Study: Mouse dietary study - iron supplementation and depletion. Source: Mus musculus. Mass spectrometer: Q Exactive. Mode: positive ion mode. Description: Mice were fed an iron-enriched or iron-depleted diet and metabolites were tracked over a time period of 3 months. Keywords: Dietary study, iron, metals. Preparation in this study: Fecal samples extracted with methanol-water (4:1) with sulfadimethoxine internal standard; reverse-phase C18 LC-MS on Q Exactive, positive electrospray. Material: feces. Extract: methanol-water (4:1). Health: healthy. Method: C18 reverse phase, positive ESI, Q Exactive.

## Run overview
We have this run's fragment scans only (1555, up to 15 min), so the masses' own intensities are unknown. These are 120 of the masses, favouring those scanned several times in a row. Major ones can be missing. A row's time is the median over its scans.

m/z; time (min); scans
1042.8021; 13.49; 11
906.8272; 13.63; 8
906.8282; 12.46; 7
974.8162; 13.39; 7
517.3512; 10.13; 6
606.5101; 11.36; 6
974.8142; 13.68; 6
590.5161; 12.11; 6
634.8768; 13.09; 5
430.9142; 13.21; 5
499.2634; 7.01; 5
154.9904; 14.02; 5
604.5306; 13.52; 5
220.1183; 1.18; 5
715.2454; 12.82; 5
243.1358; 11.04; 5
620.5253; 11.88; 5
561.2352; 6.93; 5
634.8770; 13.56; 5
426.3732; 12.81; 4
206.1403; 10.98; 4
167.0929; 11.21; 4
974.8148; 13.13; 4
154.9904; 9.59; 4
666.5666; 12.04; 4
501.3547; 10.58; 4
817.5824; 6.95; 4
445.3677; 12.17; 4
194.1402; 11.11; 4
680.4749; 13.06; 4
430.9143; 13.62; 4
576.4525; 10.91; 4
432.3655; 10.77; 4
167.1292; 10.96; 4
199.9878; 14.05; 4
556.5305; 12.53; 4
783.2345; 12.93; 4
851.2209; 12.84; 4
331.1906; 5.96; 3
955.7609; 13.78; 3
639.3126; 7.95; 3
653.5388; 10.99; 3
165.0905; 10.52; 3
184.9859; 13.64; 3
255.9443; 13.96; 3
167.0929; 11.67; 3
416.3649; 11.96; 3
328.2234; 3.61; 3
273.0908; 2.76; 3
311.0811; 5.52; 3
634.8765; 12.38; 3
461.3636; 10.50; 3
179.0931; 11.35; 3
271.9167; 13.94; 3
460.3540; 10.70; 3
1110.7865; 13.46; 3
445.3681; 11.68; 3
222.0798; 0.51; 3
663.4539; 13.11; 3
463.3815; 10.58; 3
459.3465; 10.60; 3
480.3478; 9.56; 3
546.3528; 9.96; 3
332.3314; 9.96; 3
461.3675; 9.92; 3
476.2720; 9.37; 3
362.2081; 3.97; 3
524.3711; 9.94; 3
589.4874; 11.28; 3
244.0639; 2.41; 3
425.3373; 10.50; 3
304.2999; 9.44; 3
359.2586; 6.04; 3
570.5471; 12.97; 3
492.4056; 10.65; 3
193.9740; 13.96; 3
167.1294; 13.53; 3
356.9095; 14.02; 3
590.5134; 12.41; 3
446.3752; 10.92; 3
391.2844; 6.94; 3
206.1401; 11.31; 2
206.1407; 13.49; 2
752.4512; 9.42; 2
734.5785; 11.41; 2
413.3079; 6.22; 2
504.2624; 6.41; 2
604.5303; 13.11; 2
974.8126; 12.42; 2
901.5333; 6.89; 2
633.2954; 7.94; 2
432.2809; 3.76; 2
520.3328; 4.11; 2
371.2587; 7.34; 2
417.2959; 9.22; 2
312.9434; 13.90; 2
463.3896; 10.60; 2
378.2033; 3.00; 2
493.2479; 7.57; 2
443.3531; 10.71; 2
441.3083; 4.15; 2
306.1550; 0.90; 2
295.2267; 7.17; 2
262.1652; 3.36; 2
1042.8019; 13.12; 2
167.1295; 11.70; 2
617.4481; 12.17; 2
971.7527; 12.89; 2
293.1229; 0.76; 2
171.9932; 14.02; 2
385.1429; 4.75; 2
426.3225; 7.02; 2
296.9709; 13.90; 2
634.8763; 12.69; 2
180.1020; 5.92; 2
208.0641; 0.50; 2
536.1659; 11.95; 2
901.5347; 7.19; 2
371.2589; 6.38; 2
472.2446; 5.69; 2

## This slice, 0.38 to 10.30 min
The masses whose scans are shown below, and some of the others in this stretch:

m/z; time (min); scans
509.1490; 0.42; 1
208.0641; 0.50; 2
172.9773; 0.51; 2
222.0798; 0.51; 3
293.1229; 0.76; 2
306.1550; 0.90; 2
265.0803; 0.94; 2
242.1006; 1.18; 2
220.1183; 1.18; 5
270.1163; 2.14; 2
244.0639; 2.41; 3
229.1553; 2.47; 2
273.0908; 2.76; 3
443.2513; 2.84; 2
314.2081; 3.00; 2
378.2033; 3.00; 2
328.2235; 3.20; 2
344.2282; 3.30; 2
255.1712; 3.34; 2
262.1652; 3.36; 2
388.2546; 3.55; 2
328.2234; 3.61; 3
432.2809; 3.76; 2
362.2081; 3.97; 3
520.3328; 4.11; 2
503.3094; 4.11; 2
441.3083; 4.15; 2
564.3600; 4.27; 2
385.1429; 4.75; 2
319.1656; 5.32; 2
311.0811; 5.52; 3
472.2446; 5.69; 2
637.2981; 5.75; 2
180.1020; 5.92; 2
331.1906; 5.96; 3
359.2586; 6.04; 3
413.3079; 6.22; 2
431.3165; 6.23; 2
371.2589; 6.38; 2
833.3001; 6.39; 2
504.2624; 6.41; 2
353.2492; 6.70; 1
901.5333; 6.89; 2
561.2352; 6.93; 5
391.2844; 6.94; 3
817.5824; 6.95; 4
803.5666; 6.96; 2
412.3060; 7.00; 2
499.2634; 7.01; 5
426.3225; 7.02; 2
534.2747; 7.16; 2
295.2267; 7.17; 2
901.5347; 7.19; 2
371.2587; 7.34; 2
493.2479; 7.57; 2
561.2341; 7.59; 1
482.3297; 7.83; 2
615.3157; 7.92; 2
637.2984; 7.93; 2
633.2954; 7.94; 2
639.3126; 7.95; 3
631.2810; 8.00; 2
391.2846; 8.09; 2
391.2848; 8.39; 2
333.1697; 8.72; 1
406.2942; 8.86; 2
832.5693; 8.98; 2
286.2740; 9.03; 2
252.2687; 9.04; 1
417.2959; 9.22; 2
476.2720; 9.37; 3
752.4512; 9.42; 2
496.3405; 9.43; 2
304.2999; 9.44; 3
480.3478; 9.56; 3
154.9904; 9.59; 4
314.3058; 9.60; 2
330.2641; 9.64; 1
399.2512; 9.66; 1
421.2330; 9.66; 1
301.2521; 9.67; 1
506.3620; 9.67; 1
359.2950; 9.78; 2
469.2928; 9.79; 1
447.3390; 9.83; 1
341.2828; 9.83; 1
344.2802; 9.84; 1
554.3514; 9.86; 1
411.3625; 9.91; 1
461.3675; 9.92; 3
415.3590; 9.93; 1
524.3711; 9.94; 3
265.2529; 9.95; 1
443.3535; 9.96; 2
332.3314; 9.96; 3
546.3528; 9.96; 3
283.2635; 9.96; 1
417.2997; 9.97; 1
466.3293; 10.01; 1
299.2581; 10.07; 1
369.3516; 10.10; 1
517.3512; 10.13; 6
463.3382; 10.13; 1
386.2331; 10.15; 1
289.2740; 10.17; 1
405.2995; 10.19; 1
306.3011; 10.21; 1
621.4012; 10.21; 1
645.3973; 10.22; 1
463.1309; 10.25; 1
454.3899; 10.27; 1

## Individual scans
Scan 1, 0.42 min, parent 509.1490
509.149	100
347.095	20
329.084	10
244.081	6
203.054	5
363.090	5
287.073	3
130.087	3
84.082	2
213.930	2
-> Fragments with one fitting formula: 130.087 C6H12NO2+, 84.082 C5H10N+. Formula candidates: C19H26N4NaO11+ 0.14. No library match.

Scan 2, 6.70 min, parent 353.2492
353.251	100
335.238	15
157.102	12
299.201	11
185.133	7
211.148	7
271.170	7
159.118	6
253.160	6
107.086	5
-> Formula candidates: C24H33O2+ 0.80. Assuming C24H33O2+: fragments: 335.238 C24H31O+, 299.201 C20H27O2+, 271.170 C18H23O2+, 253.160 C18H21O+, 185.133 C14H17+, 159.118 C12H15+, 157.102 C12H13+, 107.086 C8H11+. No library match. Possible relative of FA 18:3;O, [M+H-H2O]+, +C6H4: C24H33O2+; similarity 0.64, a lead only.

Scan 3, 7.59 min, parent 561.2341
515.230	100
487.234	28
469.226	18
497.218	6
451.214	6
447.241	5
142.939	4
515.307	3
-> Precursor loses CH2O2 to 515.230, C2H2O3 to 487.234. Formula candidates: C30H41O6S2+ 0.12; C30H33N4O7+ 0.11. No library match.

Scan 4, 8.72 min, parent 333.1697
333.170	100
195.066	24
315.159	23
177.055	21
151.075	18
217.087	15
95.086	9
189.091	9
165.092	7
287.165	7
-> Ion formula C19H25O5+; adduct and structure open. Confidence 0.99.
Peaks: 333.170 = precursor | 315.159 = C19H23O4+ (loss of H2O) | 287.165 = C18H23O3+ (loss of CH2O2) | 217.087 = C13H13O3+ (loss of C6H12O2) | 195.066 = C10H11O4+ (loss of C9H14O) | 189.091 = C12H13O2+ (loss of C7H12O3) | 177.055 = C10H9O3+ (loss of C9H16O2) | 165.092 = C10H13O2+ (loss of C9H12O3) | 151.075 = C9H11O2+ (loss of C10H14O3) | 95.086 = C7H11+

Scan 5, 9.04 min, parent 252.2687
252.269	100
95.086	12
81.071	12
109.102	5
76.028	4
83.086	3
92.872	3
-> Ion formula C17H34N+; adduct and structure open. Confidence 1.00.
Peaks: 252.269 = precursor | 109.102 = C8H13+ (loss of C9H21N) | 95.086 = C7H11+ (loss of C10H23N) | 83.086 = C6H11+ (loss of C11H23N) | 81.071 = C6H9+ (loss of C11H25N)

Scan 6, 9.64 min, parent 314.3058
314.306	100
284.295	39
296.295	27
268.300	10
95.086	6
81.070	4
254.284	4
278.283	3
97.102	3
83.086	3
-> Ion formula C19H40NO2+; adduct and structure open. Confidence 1.00.
Peaks: 314.306 = precursor | 296.295 = C19H38NO+ (loss of H2O) | 284.295 = C18H38NO+ (loss of CH2O) | 268.300 = C18H38N+ (loss of CH2O2) | 254.284 = C17H36N+ (loss of C2H4O2) | 97.102 = C7H13+ | 95.086 = C7H11+ | 83.086 = C6H11+ | 81.070 = C6H9+
Candidates for C19H39NO2 [M+H]+, with the chance of each: 2-amino-1-hydroxynonadecan-3-one, CCCCCCCCCCCCCCCCC(=O)C(N)CO 21% | other 79%

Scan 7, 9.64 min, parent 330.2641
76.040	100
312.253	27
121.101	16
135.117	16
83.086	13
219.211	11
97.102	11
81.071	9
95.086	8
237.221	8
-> Neutral formula C18H35NO4 ([M+H]+); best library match 3-hydroxyhexadecanoyl glycine, SMILES CCCCCCCCCCCCCC(O)CC(=O)NCC(=O)O. The spectrum does not place double bonds or branches. Belongs to Organic acids and derivatives / Carboxylic acids and derivatives.
Peaks: 312.253 = C18H34NO3+ (loss of H2O) | 237.221 = C16H29O+ (loss of C2H7NO3) | 219.211 = C16H27+ | 135.117 = C10H15+ | 121.101 = C9H13+ | 97.102 = C7H13+ | 95.086 = C7H11+ | 83.086 = C6H11+ | 81.071 = C6H9+ | 76.040 = C2H6NO2+

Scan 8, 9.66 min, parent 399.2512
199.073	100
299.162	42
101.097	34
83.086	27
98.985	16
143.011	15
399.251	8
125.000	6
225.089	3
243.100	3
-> Level 2: Tri(butoxyethyl)phosphate | C18H39O7P | [M+H]+ | CCCCOCCOP(=O)(OCCOCCCC)OCCOCCCC. (Organic phosphoric acids and derivatives).
Peaks: 399.251 = precursor | 299.162 = C12H28O6P+ (loss of C6H12O) | 243.100 = C8H20O6P+ (loss of C10H20O) | 225.089 = C8H18O5P+ (loss of C10H22O2) | 199.073 = C6H16O5P+ | 143.011 = C2H8O5P+ | 125.000 = C2H6O4P+ | 101.097 = C6H13O+ | 98.985 = H4O4P+ | 83.086 = C6H11+

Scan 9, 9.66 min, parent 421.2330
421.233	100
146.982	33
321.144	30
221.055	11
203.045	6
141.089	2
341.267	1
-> Appears at about the same time as scan 8, and together they fit one molecule, C18H39O7P, as [M+H]+ there and [M+Na]+ here. The ion is then C18H39NaO7P+.
Peaks: 421.233 = precursor | 321.144 = C12H27NaO6P+ (loss of C6H12O) | 221.055 = C6H15NaO5P+ | 203.045 = C6H13NaO4P+ | 146.982 = C2H5NaO4P+ | 141.089 = C6H14NaO2+
Candidates for C18H39O7P [M+Na]+, with the chance of each: Tri(butoxyethyl)phosphate, CCCCOCCOP(=O)(OCCOCCCC)OCCOCCCC 17% | other 83%

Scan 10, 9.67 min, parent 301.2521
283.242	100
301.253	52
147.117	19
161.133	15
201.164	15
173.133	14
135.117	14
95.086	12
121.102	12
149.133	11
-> Ion formula C21H33O+; adduct and structure open. Confidence 0.99. Class: Steroids and steroid derivatives.
Peaks: 301.253 = precursor | 283.242 = C21H31+ (loss of H2O) | 201.164 = C15H21+ (loss of C6H12O) | 173.133 = C13H17+ (loss of C8H16O) | 161.133 = C12H17+ (loss of C9H16O) | 149.133 = C11H17+ (loss of C10H16O) | 147.117 = C11H15+ (loss of C10H18O) | 135.117 = C10H15+ (loss of C11H18O) | 121.102 = C9H13+ (loss of C12H20O) | 95.086 = C7H11+
Candidates, with the chance of each: CC=C1CCC2C3CC=C4CC(O)CCC4(C)C3CC(C)C12 as [M+H]+ 5% | 3alpha-hydroxy-5alpha-pregnan-20-one, CC(=O)C1CCC2C3CCC4CC(O)CCC4(C)C3CCC12C as [M+H-H2O]+ 4% | CC12CCC(O)CC1=CCC1C2CCC2(C)C1CCC21CC1 as [M+H]+ 4% | CC=C1CCC2C3CC=C4CC(O)CCC4(C)C3CCC12C as [M+H]+ 3% | other 84%

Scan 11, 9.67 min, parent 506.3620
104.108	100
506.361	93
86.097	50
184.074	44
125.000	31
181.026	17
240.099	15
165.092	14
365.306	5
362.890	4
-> Lipid LPC O-18:2 (C26H52NO6P, [M+H]+); chains and positions are not fixed. Confidence 0.92.
Peaks: 506.361 = precursor | 365.306 = C23H41O3+ | 184.074 = C5H15NO4P+ | 181.026 = C5H10O5P+ | 165.092 = C10H13O2+ | 125.000 = C2H6O4P+ | 104.108 = C5H14NO+ | 86.097 = C5H12N+

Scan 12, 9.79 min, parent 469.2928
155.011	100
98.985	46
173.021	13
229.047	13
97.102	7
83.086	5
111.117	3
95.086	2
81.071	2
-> Lipid LPG O-16:1 (C22H45O8P, [M+H]+); chains and positions are not fixed. Confidence 0.92.
Peaks: 229.047 = C6H14O7P+ | 173.021 = C3H10O6P+ | 155.011 = C3H8O5P+ | 98.985 = H4O4P+ | 97.102 = C7H13+ | 83.086 = C6H11+

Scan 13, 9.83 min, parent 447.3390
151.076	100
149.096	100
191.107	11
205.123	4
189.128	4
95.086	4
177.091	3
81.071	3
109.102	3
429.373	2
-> Fragments with one fitting formula: 149.096 C10H13O+. Formula candidates: C28H48O2P+ 0.20. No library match.

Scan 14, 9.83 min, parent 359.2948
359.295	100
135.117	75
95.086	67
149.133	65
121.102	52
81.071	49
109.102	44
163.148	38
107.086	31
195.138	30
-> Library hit: Lithocholic acid; C24H40O3; [M+H-H2O]+; CC(CCC(=O)O)C1CCC2C3CCC4CC(O)CCC4(C)C3CCC12C. Stereochemistry is not determined. Compound class: Lipids and lipid-like molecules / Steroids and steroid derivatives.
Peaks: 359.295 = precursor | 195.138 = C12H19O2+ (loss of C12H20) | 163.148 = C12H19+ (loss of C12H20O2) | 149.133 = C11H17+ | 135.117 = C10H15+ | 121.102 = C9H13+ | 109.102 = C8H13+ | 107.086 = C8H11+ | 95.086 = C7H11+ | 81.071 = C6H9+

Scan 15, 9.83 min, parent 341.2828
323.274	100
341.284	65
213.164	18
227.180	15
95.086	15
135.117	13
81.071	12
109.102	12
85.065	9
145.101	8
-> Ion formula C24H37O+; adduct and structure open. Confidence 1.00. Class: Steroids and steroid derivatives.
Peaks: 341.284 = precursor | 323.274 = C24H35+ (loss of H2O) | 227.180 = C17H23+ (loss of C7H14O) | 213.164 = C16H21+ (loss of C8H16O) | 145.101 = C11H13+ (loss of C13H24O) | 135.117 = C10H15+ | 109.102 = C8H13+ | 95.086 = C7H11+ | 85.065 = C5H9O+ | 81.071 = C6H9+

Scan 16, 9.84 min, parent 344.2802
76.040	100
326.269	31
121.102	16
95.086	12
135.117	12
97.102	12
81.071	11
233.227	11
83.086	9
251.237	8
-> Ion formula C19H38NO4+; adduct and structure open. Confidence 1.00. Class: Carboxylic acids and derivatives.
Peaks: 326.269 = C19H36NO3+ (loss of H2O) | 251.237 = C17H31O+ (loss of C2H7NO3) | 233.227 = C17H29+ | 135.117 = C10H15+ | 121.102 = C9H13+ | 97.102 = C7H13+ | 95.086 = C7H11+ | 83.086 = C6H11+ | 81.071 = C6H9+ | 76.040 = C2H6NO2+

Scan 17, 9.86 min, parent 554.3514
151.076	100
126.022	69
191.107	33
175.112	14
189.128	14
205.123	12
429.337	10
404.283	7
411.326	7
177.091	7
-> Likely formula C30H51NO6S ([M+H]+, ion C30H52NO6S+). Confidence 0.96. Class: Prenol lipids.
Peaks: 429.337 = C28H45O3+ (loss of C2H7NO3S) | 411.326 = C28H43O2+ | 404.283 = C21H42NO4S+ (loss of C9H10O2) | 205.123 = C13H17O2+ | 191.107 = C12H15O2+ | 189.128 = C13H17O+ | 177.091 = C11H13O2+ | 175.112 = C12H15O+ | 151.076 = C9H11O2+ | 126.022 = C2H8NO3S+
Candidates for C30H51NO6S [M+H]+, with the chance of each: Cc1c(O)cc2c(c1C)OC(C)(CCCC(C)CCCC(C)CCCC(C)C(=O)NCCS(=O)(=O)O)CC2 (in silico) 20% | other 80%

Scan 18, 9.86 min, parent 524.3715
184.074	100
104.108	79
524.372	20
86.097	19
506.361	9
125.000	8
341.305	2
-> [M+H]+ of LPC 18:0, C26H54NO7P (rule-based lipid annotation).
Peaks: 524.372 = precursor | 506.361 = C26H53NO6P+ (loss of H2O) | 184.074 = C5H15NO4P+ | 125.000 = C2H6O4P+ | 104.108 = C5H14NO+ | 86.097 = C5H12N+

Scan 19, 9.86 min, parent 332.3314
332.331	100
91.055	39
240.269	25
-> Benzyl-dimethyl-tetradecylammonium, CCCCCCCCCCCCCC[N+](C)(C)Cc1ccccc1 or a close isomer (C23H42N, [M]+). Confidence 0.97. Class: Benzene and substituted derivatives.
Peaks: 332.331 = precursor | 240.269 = C16H34N+ (loss of C7H8) | 91.055 = C7H7+

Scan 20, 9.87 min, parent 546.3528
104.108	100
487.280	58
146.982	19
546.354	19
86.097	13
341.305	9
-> Elutes with scan 18, and the two masses fit one molecule, C26H54NO7P, as [M+H]+ there and [M+Na]+ here. [M+Na]+ of LPC 18:0, C26H54NO7P; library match, given at the level the spectrum supports. Compound class: lysophosphatidylcholine.
Peaks: 546.354 = precursor | 487.280 = C23H45NaO7P+ (loss of C3H9N) | 341.305 = C21H41O3+ | 146.982 = C2H5NaO4P+ | 104.108 = C5H14NO+ | 86.097 = C5H12N+

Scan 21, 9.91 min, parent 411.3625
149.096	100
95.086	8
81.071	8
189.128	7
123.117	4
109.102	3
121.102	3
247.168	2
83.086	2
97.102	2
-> Ion formula C29H47O+; adduct and structure open. Confidence 0.92. Class: Prenol lipids.
Peaks: 189.128 = C13H17O+ | 149.096 = C10H13O+ | 95.086 = C7H11+ | 81.071 = C6H9+

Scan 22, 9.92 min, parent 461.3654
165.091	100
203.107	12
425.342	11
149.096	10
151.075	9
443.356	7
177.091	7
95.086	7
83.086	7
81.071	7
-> Ion formula C29H49O4+; adduct and structure open. Confidence 0.99. Class: Prenol lipids.
Peaks: 425.342 = C29H45O2+ (loss of 2 H2O) | 203.107 = C13H15O2+ | 177.091 = C11H13O2+ | 165.091 = C10H13O2+ | 151.075 = C9H11O2+ | 149.096 = C10H13O+ | 95.086 = C7H11+ | 83.086 = C6H11+ | 81.071 = C6H9+
Candidates for C29H48O4 [M+H]+, with the chance of each: 13'-carboxy-alpha-tocopherol, Cc1c(C)c2c(c(C)c1O)CCC(C)(CCCC(C)CCCC(C)CCCC(C)C(=O)O)O2 18% | Cc1c(O)cc2c(c1C)OC(C)(CCCC(C)C(CCC(C)CCCC(C)C)C(=O)O)CC2 7% | other 75%

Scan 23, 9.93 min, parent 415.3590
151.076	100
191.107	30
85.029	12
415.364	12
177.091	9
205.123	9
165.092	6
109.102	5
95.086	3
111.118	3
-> Ion formula C28H47O2+; adduct and structure open. Confidence 0.99.
Peaks: 205.123 = C13H17O2+ | 191.107 = C12H15O2+ | 177.091 = C11H13O2+ | 165.092 = C10H13O2+ | 151.076 = C9H11O2+ | 109.102 = C8H13+ | 85.029 = C4H5O2+
Candidates for C28H46O2 [M+H]+, with the chance of each: CC(C)=CCCC(C)CCCC(C)CCCC1(C)CCc2cc(O)c(C)c(C)c2O1 7% | CC(C)=CCCC(C)CCCC(C)CCCC1(C)CCc2c(C)c(O)cc(C)c2O1 7% | other 86%

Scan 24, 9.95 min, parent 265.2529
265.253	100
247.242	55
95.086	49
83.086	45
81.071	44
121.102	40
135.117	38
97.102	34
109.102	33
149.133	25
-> Ion formula C18H33O+; adduct and structure open. Confidence 1.00. Class: Fatty Acyls.
Peaks: 265.253 = precursor | 247.242 = C18H31+ (loss of H2O) | 149.133 = C11H17+ (loss of C7H16O) | 135.117 = C10H15+ (loss of C8H18O) | 121.102 = C9H13+ (loss of C9H20O) | 109.102 = C8H13+ (loss of C10H20O) | 97.102 = C7H13+ (loss of C11H20O) | 95.086 = C7H11+ (loss of C11H22O) | 83.086 = C6H11+ (loss of C12H22O) | 81.071 = C6H9+ (loss of C12H24O)

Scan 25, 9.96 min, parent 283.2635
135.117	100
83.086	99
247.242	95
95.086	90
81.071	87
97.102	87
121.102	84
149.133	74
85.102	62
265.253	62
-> Ion formula C18H35O2+; adduct and structure open. Confidence 1.00.
Peaks: 265.253 = C18H33O+ (loss of H2O) | 247.242 = C18H31+ (loss of 2 H2O) | 149.133 = C11H17+ | 135.117 = C10H15+ | 121.102 = C9H13+ | 97.102 = C7H13+ (loss of C11H22O2) | 95.086 = C7H11+ (loss of C11H24O2) | 85.102 = C6H13+ (loss of C12H22O2) | 83.086 = C6H11+ | 81.071 = C6H9+

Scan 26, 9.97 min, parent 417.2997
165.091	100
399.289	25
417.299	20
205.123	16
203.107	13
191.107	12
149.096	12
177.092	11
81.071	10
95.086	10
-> Ion formula C26H41O4+; adduct and structure open. Confidence 1.00. Class: Prenol lipids.
Peaks: 417.299 = precursor | 399.289 = C26H39O3+ (loss of H2O) | 205.123 = C13H17O2+ | 203.107 = C13H15O2+ | 191.107 = C12H15O2+ | 177.092 = C11H13O2+ | 165.091 = C10H13O2+ | 149.096 = C10H13O+ | 95.086 = C7H11+ | 81.071 = C6H9+

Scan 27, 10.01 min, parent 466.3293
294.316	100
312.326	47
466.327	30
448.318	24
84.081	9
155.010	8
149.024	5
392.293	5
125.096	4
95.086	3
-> Likely formula C23H48NO6P ([M+H]+, ion C23H49NO6P+). Confidence 0.96. Class: Glycerophospholipids.
Peaks: 466.327 = precursor | 392.293 = C20H43NO4P+ (loss of C3H6O2) | 312.326 = C20H42NO+ (loss of C3H7O5P) | 294.316 = C20H40N+ (loss of C3H9O6P) | 155.010 = C3H8O5P+ | 149.024 = C8H5O3+ | 84.081 = C5H10N+

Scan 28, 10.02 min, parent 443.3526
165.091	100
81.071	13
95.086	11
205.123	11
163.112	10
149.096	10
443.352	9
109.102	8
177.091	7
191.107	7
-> Ion formula C29H47O3+; adduct and structure open. Confidence 1.00. Class: Prenol lipids.
Peaks: 443.352 = precursor | 205.123 = C13H17O2+ | 191.107 = C12H15O2+ | 177.091 = C11H13O2+ | 165.091 = C10H13O2+ | 163.112 = C11H15O+ | 149.096 = C10H13O+ | 109.102 = C8H13+ | 95.086 = C7H11+ | 81.071 = C6H9+

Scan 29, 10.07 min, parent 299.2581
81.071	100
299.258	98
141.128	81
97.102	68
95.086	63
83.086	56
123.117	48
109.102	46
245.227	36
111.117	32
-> Level 3: related to FA 18:2, with +H2O (+18.0106 Da). Ion formula C18H35O3+. Most simply water added: a hydrated form, or a less dehydrated ion of the same compound, position undetermined. The formula is firmer than the structure.
Peaks: 299.258 = precursor | 245.227 = C18H29+ (loss of 3 H2O) | 141.128 = C9H17O+ (loss of C9H18O2) | 123.117 = C9H15+ (loss of C9H20O3) | 111.117 = C8H15+ (loss of C10H20O3) | 109.102 = C8H13+ (loss of C10H22O3) | 97.102 = C7H13+ | 95.086 = C7H11+ | 83.086 = C6H11+ | 81.071 = C6H9+

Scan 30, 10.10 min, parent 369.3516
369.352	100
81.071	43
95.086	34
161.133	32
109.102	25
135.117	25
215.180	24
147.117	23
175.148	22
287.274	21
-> Ion formula C27H45+; adduct and structure open. Confidence 1.00. Class: Steroids and steroid derivatives.
Peaks: 369.352 = precursor | 287.274 = C21H35+ (loss of C6H10) | 215.180 = C16H23+ (loss of C11H22) | 175.148 = C13H19+ (loss of C14H26) | 161.133 = C12H17+ | 147.117 = C11H15+ | 135.117 = C10H15+ | 109.102 = C8H13+ | 95.086 = C7H11+ | 81.071 = C6H9+

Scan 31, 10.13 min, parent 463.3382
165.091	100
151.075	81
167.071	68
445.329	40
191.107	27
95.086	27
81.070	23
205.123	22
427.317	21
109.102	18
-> Formula C23H46N2O7 ([M+H]+), rings plus double bonds: 2. No structure assigned.
Peaks: 445.329 = C23H45N2O6+ (loss of H2O) | 427.317 = C23H43N2O5+ (loss of 2 H2O) | 205.123 = C13H17O2+ | 191.107 = C12H15O2+ | 167.071 = C9H11O3+ | 165.091 = C10H13O2+ | 151.075 = C9H11O2+ | 109.102 = C8H13+ | 95.086 = C7H11+ | 81.070 = C6H9+

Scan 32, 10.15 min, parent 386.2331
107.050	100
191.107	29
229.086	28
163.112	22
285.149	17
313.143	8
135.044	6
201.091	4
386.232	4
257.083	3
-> Likely formula C23H28O4 ([M+NH4]+, ion C23H32NO4+). Confidence 0.91. Class: Benzene and substituted derivatives.
Peaks: 386.232 = precursor | 285.149 = C18H21O3+ (loss of C5H11NO) | 229.086 = C14H13O3+ (loss of C9H19NO) | 191.107 = C12H15O2+ (loss of C11H17NO2) | 163.112 = C11H15O+ | 135.044 = C8H7O2+ | 107.050 = C7H7O+
Candidates for C23H28O4 [M+NH4]+, with the chance of each: CC(C)(C)c1cc(C=O)cc(Cc2cc(C=O)cc(C(C)(C)C)c2O)c1O 12% | CC(C)(C)c1cc(Cc2ccc(OC=O)c(C(C)(C)C)c2)ccc1OC=O (in silico) 3% | other 85%

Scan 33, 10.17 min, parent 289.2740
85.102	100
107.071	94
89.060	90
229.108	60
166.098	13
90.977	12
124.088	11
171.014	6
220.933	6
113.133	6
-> Likely formula C17H36O3 ([M+H]+, ion C17H37O3+). Confidence 0.95. Class: Organooxygen compounds.
Peaks: 113.133 = C8H17+ (loss of C9H20O3) | 107.071 = C4H11O3+ (loss of C13H26) | 85.102 = C6H13+
Candidates for C17H36O3 [M+H]+, with the chance of each: 2-(2-tridecoxyethoxy)ethanol, CCCCCCCCCCCCCOCCOCCO 39% | 2-[2-(11-methyldodecoxy)ethoxy]ethanol, CC(C)CCCCCCCCCCOCCOCCO 4% | CCC(C)CCCCCCCCCOCCOCCO (in silico) 3% | other 54%

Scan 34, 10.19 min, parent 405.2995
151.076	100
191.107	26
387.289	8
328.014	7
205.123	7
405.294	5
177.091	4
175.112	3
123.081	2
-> Ion formula C25H41O4+; adduct and structure open. Confidence 1.00. Class: Prenol lipids.
Peaks: 205.123 = C13H17O2+ | 191.107 = C12H15O2+ | 177.091 = C11H13O2+ | 151.076 = C9H11O2+

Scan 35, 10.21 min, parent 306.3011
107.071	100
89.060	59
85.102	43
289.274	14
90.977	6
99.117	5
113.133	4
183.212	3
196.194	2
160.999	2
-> Appears at about the same time as scan 33, and together they fit one molecule, C17H36O3, as [M+H]+ there and [M+NH4]+ here. So this ion is probably C17H40NO3+.
Peaks: 289.274 = C17H37O3+ (loss of NH3) | 113.133 = C8H17+ | 107.071 = C4H11O3+ (loss of C13H29N) | 99.117 = C7H15+ | 85.102 = C6H13+
Candidates for C17H36O3 [M+NH4]+, with the chance of each: 2-(2-tridecoxyethoxy)ethanol, CCCCCCCCCCCCCOCCOCCO 16% | 2-[2-(11-methyldodecoxy)ethoxy]ethanol, CC(C)CCCCCCCCCCOCCOCCO 8% | CCC(C)CCCCCCCCCOCCOCCO (in silico) 3% | other 73%

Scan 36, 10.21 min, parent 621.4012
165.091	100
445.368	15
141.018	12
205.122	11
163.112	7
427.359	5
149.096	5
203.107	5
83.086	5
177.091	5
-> Ion formula C35H57O9+; adduct and structure open. Confidence 0.92. Class: Prenol lipids.
Peaks: 445.368 = C29H49O3+ (loss of C6H8O6) | 427.359 = C29H47O2+ (loss of C6H10O7) | 205.122 = C13H17O2+ | 203.107 = C13H15O2+ | 177.091 = C11H13O2+ | 165.091 = C10H13O2+ | 163.112 = C11H15O+ | 149.096 = C10H13O+ | 141.018 = C6H5O4+ | 83.086 = C6H11+

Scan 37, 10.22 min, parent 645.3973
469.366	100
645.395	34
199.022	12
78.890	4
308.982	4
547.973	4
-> Ion formula C35H58NaO9+; adduct and structure open. Confidence 0.97.
Peaks: 645.395 = precursor | 469.366 = C29H50NaO3+ (loss of C6H8O6) | 199.022 = C6H8NaO6+

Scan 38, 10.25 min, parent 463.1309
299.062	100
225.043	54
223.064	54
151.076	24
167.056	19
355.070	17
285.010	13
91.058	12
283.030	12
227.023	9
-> Likely siloxane background ion. Confidence 0.92.

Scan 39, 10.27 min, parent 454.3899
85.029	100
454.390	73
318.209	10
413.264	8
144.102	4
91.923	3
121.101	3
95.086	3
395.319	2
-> Level 3: CAR 20:1 | C27H51NO4 | [M+H]+.
Peaks: 454.390 = precursor | 144.102 = C7H14NO2+ | 85.029 = C4H5O2+

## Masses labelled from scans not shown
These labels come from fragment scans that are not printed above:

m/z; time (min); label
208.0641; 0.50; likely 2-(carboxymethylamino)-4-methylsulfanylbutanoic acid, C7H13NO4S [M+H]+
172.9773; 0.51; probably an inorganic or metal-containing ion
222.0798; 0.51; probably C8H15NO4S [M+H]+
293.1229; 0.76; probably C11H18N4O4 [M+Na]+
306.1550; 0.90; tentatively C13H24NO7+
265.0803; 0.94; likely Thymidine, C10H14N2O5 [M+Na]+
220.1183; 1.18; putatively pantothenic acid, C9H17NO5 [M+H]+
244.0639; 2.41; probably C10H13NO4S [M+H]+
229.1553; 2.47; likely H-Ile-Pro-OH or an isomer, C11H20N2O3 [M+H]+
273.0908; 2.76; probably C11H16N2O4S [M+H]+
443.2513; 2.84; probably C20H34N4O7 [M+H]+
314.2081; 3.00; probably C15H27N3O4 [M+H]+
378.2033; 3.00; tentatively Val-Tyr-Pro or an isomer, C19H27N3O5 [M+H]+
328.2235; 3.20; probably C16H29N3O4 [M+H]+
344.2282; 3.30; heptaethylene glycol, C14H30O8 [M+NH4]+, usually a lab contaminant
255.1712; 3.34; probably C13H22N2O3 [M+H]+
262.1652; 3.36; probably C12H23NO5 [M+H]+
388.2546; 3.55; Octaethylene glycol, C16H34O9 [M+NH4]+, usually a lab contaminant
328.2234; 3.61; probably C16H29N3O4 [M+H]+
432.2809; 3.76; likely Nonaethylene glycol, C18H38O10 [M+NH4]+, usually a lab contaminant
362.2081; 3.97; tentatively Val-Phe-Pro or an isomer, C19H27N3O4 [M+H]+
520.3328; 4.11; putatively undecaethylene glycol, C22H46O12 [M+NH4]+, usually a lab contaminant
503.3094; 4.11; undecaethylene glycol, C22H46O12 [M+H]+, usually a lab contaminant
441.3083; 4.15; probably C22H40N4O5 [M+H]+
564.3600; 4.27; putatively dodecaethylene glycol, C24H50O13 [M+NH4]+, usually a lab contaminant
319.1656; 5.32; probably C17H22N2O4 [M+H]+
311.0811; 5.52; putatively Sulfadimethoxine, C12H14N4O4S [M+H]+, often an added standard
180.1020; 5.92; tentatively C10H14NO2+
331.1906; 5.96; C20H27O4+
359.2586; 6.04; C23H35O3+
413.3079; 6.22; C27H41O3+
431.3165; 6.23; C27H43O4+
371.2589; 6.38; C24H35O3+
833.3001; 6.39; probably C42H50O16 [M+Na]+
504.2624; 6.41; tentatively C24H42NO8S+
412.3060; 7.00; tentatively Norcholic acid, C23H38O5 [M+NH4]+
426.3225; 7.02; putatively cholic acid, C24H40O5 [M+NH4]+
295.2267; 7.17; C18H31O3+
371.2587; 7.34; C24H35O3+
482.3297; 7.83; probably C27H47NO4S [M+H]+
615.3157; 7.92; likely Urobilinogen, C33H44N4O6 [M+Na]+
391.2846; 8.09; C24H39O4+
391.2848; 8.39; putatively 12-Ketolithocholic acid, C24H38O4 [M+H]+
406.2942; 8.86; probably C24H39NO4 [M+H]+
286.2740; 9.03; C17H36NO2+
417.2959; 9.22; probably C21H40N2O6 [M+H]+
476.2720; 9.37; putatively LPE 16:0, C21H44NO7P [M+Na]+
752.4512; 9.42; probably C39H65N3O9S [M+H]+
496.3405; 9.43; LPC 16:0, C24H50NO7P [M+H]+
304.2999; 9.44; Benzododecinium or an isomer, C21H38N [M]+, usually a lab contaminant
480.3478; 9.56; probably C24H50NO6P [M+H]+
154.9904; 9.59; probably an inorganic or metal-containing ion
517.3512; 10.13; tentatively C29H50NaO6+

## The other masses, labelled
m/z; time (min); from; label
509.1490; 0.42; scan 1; unassigned
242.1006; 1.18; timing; probably [M+Na]+ of the molecule that gives 220.1183 (putatively pantothenic acid)
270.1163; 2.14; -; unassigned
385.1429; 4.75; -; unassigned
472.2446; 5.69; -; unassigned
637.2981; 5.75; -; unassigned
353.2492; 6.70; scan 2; unassigned
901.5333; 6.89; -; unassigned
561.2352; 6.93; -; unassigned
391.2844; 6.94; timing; probably [M+H-H2O]+ of the molecule that gives 426.3225 (putatively cholic acid)
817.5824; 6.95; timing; probably [2M+H]+ of the molecule that gives 426.3225 (putatively cholic acid)
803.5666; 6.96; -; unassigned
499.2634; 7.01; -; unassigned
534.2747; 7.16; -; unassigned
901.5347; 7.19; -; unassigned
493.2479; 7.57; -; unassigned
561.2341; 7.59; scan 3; unassigned
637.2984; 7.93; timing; probably [M+2Na-H]+ of the molecule that gives 615.3157 (likely Urobilinogen)
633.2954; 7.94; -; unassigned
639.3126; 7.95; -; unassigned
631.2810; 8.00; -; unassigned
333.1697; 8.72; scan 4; C19H25O5+
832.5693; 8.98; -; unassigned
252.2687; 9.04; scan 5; C17H34N+
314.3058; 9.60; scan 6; C19H40NO2+
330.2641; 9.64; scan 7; putatively 3-hydroxyhexadecanoyl glycine or an isomer, C18H35NO4 [M+H]+
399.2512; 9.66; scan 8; putatively Tri(butoxyethyl)phosphate, C18H39O7P [M+H]+, usually a lab contaminant
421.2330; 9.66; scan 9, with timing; probably [M+Na]+ of the molecule that gives 399.2512 (putatively Tri(butoxyethyl)phosphate), usually a lab contaminant
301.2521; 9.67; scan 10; C21H33O+
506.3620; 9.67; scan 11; LPC O-18:2, C26H52NO6P [M+H]+
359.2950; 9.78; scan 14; putatively Lithocholic acid, C24H40O3 [M+H-H2O]+
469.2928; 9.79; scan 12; LPG O-16:1, C22H45O8P [M+H]+
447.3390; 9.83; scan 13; unassigned
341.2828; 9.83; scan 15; C24H37O+
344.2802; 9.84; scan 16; C19H38NO4+
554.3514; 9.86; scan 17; probably C30H51NO6S [M+H]+
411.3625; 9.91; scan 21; C29H47O+
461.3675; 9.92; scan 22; C29H49O4+
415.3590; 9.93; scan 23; C28H47O2+
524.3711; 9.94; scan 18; LPC 18:0, C26H54NO7P [M+H]+
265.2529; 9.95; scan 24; C18H33O+
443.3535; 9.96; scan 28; C29H47O3+
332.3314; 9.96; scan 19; Benzyl-dimethyl-tetradecylammonium or an isomer, C23H42N [M]+, usually a lab contaminant
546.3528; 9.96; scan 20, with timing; probably [M+Na]+ of the molecule that gives 524.3711 (LPC 18:0)
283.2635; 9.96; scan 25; C18H35O2+
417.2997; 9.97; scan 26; C26H41O4+
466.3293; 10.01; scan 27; probably C23H48NO6P [M+H]+
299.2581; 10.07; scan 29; C18H35O3+
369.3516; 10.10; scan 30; C27H45+
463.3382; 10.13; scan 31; probably C23H46N2O7 [M+H]+
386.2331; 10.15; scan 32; probably C23H28O4 [M+NH4]+
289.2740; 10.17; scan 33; probably C17H36O3 [M+H]+
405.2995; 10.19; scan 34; C25H41O4+
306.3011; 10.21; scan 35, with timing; probably [M+NH4]+ of the molecule that gives 289.2740 (C17H36O3)
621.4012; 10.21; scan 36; C35H57O9+
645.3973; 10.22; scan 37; C35H58NaO9+
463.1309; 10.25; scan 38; probably a siloxane background ion
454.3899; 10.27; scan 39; CAR 20:1, C27H51NO4 [M+H]+

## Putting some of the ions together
- At 1.18 min, 2 masses probably come from one molecule, putatively pantothenic acid (C9H17NO5): 220.1183 [M+H]+ and 242.1006 [M+Na]+.
- At 7.02 min, 3 masses probably come from one molecule, putatively cholic acid (C24H40O5): 426.3225 [M+NH4]+, 391.2844 [M+H-H2O]+ and 817.5824 [2M+H]+.
- At 7.92 min, 2 masses probably come from one molecule, likely Urobilinogen (C33H44N4O6): 615.3157 [M+Na]+ and 637.2984 [M+2Na-H]+.
- At 9.66 min, 2 masses probably come from one molecule, putatively Tri(butoxyethyl)phosphate (C18H39O7P), usually a lab contaminant: 399.2512 [M+H]+ and 421.2330 [M+Na]+.
- At 9.94 min, 2 masses probably come from one molecule, LPC 18:0 (C26H54NO7P): 524.3711 [M+H]+ and 546.3528 [M+Na]+.
- At 10.17 min, 2 masses probably come from one molecule, C17H36O3: 289.2740 [M+H]+ and 306.3011 [M+NH4]+.